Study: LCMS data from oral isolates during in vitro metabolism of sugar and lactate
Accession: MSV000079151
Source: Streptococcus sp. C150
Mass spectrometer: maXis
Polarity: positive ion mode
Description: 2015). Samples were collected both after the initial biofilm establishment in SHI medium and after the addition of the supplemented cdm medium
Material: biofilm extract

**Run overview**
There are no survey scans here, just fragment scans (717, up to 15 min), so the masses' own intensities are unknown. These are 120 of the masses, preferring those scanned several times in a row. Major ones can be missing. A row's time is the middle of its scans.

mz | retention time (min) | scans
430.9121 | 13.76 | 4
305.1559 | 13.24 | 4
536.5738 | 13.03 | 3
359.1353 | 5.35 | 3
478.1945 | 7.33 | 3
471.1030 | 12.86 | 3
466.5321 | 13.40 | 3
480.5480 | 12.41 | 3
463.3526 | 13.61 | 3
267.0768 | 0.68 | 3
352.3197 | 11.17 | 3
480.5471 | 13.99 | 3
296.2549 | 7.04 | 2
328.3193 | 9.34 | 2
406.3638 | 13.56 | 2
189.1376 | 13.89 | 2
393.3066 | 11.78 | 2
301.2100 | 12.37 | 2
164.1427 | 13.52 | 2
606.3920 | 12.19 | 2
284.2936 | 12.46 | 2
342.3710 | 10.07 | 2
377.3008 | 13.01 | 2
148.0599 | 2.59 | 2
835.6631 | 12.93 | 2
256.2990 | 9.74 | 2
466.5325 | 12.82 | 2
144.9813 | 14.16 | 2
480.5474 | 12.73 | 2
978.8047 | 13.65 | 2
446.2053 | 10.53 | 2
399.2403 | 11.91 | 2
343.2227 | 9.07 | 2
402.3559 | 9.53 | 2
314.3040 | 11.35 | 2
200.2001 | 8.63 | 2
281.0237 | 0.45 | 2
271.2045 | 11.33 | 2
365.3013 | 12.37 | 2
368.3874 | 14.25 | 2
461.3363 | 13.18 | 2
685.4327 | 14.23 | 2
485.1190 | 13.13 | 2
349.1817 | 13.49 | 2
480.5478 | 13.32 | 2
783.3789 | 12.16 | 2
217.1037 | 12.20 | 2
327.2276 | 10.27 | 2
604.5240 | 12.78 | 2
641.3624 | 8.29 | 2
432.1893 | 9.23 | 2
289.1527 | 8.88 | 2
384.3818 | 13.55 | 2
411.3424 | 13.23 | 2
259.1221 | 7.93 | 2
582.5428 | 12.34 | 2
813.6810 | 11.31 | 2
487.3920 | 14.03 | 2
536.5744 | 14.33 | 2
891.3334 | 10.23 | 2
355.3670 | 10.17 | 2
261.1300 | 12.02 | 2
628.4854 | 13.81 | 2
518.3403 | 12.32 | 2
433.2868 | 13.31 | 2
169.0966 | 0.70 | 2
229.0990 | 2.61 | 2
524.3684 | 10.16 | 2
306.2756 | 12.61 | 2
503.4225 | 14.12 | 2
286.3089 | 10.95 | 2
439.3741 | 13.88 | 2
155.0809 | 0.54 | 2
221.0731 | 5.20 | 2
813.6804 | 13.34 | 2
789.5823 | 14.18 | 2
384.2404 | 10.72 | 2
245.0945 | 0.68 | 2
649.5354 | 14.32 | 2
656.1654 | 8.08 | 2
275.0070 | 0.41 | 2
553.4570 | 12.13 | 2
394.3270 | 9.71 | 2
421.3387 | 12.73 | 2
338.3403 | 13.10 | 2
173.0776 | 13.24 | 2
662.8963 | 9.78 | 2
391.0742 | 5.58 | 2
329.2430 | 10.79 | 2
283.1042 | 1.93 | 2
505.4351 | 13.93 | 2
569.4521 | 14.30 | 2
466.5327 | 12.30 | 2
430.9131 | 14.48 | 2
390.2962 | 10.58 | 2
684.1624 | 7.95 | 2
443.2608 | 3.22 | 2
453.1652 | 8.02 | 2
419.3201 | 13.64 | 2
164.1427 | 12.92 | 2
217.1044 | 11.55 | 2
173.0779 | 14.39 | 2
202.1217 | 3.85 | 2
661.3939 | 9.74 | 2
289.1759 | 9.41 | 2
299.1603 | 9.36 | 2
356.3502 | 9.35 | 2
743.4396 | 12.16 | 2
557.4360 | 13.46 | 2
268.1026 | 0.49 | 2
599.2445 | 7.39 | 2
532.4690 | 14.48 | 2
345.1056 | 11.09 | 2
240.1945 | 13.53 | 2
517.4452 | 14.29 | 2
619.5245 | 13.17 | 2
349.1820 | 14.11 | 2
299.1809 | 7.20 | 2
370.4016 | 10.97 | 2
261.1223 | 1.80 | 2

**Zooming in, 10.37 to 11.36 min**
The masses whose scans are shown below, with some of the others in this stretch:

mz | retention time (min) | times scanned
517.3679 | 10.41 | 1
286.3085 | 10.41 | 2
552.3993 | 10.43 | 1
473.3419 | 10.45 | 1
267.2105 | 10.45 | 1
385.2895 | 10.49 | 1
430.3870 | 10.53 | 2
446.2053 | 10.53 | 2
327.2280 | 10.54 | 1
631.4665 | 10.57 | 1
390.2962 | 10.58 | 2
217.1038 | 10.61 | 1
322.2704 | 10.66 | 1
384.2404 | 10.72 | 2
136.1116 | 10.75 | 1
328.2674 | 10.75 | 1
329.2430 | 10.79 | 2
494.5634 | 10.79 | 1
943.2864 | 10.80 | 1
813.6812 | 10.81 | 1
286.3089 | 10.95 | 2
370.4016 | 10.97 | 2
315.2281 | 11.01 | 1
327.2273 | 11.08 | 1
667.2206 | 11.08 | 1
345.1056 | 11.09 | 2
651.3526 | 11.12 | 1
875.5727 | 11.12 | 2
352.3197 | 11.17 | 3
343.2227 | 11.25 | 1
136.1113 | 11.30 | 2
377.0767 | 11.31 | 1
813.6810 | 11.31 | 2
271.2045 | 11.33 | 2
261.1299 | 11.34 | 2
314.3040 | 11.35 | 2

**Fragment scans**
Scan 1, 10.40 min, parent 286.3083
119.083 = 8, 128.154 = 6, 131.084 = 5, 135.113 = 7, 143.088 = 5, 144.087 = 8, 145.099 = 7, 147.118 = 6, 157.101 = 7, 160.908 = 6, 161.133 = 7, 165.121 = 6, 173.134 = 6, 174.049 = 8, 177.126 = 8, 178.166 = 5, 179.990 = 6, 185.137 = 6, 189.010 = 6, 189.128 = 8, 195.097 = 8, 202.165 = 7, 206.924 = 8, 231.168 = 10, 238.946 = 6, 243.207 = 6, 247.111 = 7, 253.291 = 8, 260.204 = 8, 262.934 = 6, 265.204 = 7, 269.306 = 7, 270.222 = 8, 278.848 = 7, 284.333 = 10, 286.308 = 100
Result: Ion formula probably C18H40NO+. A better scan would help confirm this.

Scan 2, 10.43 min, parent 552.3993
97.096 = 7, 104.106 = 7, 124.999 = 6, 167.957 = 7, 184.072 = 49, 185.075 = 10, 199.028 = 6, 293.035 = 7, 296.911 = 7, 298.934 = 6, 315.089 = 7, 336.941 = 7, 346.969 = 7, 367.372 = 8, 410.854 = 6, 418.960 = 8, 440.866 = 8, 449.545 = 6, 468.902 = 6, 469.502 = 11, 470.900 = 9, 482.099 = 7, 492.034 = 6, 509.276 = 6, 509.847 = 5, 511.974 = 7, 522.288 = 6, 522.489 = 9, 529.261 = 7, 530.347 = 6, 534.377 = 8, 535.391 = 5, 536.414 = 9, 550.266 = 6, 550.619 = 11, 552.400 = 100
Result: Ion formula probably C28H59NO7P+. A better scan would help confirm this.

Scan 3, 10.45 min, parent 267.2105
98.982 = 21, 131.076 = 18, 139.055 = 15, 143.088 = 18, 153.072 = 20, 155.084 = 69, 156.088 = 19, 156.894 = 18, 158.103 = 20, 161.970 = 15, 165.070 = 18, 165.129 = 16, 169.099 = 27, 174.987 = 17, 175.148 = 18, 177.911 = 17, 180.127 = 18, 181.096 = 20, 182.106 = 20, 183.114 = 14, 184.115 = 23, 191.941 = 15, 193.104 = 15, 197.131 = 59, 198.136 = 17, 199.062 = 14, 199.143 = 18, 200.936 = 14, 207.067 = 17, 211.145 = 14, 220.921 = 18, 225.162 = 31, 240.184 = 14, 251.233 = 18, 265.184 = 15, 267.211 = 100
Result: Ion formula probably C20H27+. A better scan would help confirm this. Much of the strong signal is not assigned to this ion.

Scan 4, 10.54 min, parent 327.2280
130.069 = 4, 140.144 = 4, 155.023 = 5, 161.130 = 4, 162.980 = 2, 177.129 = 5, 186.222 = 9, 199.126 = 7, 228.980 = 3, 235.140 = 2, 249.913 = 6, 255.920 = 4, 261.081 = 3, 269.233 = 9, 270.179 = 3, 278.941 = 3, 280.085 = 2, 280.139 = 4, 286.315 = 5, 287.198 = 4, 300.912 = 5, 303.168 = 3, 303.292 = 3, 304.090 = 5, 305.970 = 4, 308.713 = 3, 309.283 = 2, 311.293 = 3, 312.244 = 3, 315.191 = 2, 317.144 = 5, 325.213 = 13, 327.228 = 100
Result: Ion formula probably C20H32NaO2+. Another ion of the same compound would help confirm this.

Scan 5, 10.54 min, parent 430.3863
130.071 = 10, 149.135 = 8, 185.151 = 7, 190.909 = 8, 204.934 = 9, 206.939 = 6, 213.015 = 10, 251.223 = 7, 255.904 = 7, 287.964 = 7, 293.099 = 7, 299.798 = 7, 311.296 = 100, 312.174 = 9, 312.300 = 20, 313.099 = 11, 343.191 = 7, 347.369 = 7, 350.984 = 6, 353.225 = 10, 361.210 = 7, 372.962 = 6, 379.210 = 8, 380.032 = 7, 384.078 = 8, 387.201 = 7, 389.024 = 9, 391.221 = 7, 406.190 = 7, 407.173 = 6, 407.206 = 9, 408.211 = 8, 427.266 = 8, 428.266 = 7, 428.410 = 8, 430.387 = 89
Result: Ion formula probably C25H52NO4+. A better scan would help confirm this. Confidence 0.68.
Fragment ions:
430.387 = C25H52NO4+ precursor
311.296 = C20H39O2+

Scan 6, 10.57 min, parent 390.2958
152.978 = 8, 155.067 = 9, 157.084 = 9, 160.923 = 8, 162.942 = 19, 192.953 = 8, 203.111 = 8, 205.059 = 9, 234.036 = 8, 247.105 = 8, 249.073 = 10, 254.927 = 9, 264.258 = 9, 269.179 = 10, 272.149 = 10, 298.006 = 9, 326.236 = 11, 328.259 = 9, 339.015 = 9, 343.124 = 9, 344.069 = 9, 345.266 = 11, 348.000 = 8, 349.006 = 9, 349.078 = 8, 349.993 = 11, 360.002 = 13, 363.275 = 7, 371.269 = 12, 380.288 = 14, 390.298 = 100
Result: Ion formula probably C22H41NNaO3+. Another ion of the same compound would help confirm this.

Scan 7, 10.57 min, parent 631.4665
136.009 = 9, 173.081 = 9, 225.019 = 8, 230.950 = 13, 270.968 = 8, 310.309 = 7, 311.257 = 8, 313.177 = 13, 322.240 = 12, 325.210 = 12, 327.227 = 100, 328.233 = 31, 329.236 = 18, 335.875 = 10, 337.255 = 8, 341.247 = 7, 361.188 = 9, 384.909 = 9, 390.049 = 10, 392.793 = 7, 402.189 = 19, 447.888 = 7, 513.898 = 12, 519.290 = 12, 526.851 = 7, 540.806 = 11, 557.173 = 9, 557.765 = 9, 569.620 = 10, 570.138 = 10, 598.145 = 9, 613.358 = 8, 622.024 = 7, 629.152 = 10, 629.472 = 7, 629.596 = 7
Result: Ion formula probably C40H64NaO4+. A better scan would help confirm this. Much of the strong signal is not assigned to this ion.

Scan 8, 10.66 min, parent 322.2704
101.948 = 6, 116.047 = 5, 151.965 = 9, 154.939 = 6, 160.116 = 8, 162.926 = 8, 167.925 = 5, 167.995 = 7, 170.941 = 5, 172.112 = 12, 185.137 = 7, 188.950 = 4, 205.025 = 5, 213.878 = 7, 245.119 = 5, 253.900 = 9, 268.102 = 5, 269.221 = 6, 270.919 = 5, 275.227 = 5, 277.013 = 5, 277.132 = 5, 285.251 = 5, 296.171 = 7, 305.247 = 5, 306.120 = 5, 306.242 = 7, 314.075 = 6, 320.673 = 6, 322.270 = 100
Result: Ion formula C18H37NNaO2+; adduct and structure open. Another ion of the same compound would help confirm this.

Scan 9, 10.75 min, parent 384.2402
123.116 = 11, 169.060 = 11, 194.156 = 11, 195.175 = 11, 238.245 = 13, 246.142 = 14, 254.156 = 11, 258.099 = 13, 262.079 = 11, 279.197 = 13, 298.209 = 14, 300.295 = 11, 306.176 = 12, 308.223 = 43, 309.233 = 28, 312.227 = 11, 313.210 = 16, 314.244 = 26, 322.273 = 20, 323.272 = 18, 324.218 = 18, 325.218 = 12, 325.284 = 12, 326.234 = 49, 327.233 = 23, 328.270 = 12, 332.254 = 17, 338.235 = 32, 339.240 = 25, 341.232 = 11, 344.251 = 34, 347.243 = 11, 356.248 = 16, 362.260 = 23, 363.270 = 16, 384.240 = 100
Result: Mass differences fit HNCO to 341.232, CH2O2 to 338.235, C2H4O2 to 324.218.

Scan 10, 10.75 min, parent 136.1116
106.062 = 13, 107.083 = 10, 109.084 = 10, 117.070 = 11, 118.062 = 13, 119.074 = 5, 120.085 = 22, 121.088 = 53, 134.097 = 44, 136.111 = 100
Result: Ion formula C9H14N+; adduct and structure open. A better scan would help confirm this.

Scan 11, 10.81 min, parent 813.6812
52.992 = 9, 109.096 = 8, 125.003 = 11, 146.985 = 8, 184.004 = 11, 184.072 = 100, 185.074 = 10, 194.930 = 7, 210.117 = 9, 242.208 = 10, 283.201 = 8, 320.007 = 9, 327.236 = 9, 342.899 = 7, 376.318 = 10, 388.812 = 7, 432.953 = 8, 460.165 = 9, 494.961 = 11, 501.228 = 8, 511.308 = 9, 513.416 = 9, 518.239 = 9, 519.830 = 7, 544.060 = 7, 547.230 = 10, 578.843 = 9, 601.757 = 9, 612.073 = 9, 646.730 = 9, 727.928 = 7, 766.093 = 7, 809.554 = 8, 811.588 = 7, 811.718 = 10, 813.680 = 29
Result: Tentatively the lipid SM 42:2;O2 (C47H93N2O6P, [M+H]+). Confidence 0.60.
Fragment ions:
813.680 = C47H94N2O6P+ precursor
376.318 = C24H42NO2+
242.208 = C14H28NO2+
184.072 = C5H15NO4P+
146.985 = C4H4O4P+

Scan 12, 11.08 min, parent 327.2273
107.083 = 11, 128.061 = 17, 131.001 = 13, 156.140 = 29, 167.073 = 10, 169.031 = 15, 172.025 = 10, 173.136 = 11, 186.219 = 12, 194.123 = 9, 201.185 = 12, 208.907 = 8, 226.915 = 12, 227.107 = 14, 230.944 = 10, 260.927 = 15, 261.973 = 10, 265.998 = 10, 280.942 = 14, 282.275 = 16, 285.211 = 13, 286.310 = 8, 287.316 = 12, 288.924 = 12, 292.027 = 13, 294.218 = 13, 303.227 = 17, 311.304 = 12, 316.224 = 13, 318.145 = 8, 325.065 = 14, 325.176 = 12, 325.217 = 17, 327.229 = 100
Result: Ion formula probably C20H32NaO2+. Another ion of the same compound would help confirm this. Much of the strong signal is not assigned to this ion.

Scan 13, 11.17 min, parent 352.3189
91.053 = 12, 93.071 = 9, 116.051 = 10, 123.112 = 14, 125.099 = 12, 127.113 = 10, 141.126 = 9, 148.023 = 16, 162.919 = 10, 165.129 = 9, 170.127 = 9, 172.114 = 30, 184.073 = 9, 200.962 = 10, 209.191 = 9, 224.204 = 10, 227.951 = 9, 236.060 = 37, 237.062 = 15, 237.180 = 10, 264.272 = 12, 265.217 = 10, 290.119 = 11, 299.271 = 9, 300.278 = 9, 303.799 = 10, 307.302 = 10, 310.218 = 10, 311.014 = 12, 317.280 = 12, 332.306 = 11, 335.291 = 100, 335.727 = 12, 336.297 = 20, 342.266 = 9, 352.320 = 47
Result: Ion formula probably C22H42NO2+. A better scan would help confirm this. Much of the strong signal is not assigned to this ion.

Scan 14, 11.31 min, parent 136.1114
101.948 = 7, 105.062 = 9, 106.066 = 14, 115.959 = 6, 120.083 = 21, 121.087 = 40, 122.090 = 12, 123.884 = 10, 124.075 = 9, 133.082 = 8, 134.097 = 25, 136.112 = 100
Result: Ion formula C9H14N+; adduct and structure open. A better scan would help confirm this.

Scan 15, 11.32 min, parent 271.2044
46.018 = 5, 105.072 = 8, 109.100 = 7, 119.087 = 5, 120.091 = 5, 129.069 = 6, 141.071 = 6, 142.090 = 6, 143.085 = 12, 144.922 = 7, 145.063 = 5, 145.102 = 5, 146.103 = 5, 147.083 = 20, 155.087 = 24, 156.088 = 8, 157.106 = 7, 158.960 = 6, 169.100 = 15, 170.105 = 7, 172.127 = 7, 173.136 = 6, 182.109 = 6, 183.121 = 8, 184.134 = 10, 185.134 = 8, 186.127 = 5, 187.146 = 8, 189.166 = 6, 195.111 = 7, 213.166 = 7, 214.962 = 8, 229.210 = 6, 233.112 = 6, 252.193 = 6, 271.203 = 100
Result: Ion formula probably C19H27O+. A better scan would help confirm this.

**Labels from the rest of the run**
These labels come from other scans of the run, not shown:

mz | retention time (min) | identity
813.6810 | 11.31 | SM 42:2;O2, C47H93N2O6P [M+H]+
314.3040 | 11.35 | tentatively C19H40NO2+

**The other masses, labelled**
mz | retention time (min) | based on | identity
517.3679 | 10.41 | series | likely a PEG-type polymer or detergent, in a series with steps of C2H4O
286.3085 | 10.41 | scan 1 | tentatively C18H40NO+
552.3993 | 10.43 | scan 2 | tentatively C28H59NO7P+
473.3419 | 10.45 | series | likely a PEG-type polymer or detergent, in a series with steps of C2H4O
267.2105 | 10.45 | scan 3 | tentatively C20H27+ (the spectrum may be mixed)
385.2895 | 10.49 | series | likely a PEG-type polymer or detergent, in a series with steps of C2H4O
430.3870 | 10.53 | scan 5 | tentatively C25H52NO4+
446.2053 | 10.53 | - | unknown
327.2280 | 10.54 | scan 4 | tentatively C20H32NaO2+
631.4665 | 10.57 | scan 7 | tentatively C40H64NaO4+ (the spectrum may be mixed)
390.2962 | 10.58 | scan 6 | tentatively C22H41NNaO3+
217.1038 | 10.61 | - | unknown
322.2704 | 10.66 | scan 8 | probably C18H37NNaO2+
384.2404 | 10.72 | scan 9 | unknown
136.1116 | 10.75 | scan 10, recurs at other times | probably C9H14N+ (perhaps background, or a peak's tail)
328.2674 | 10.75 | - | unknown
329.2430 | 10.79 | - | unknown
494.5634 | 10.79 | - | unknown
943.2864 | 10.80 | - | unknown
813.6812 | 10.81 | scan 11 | tentatively SM 42:2;O2, C47H93N2O6P [M+H]+
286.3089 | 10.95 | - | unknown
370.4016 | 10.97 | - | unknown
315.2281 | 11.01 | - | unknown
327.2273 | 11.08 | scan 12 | tentatively C20H32NaO2+ (the spectrum may be mixed)
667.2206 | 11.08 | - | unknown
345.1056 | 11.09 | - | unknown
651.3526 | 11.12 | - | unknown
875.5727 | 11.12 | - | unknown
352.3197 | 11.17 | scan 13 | tentatively C22H42NO2+ (the spectrum may be mixed)
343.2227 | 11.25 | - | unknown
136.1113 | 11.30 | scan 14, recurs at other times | probably C9H14N+ (perhaps background, or a peak's tail)
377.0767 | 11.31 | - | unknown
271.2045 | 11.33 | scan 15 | tentatively C19H27O+
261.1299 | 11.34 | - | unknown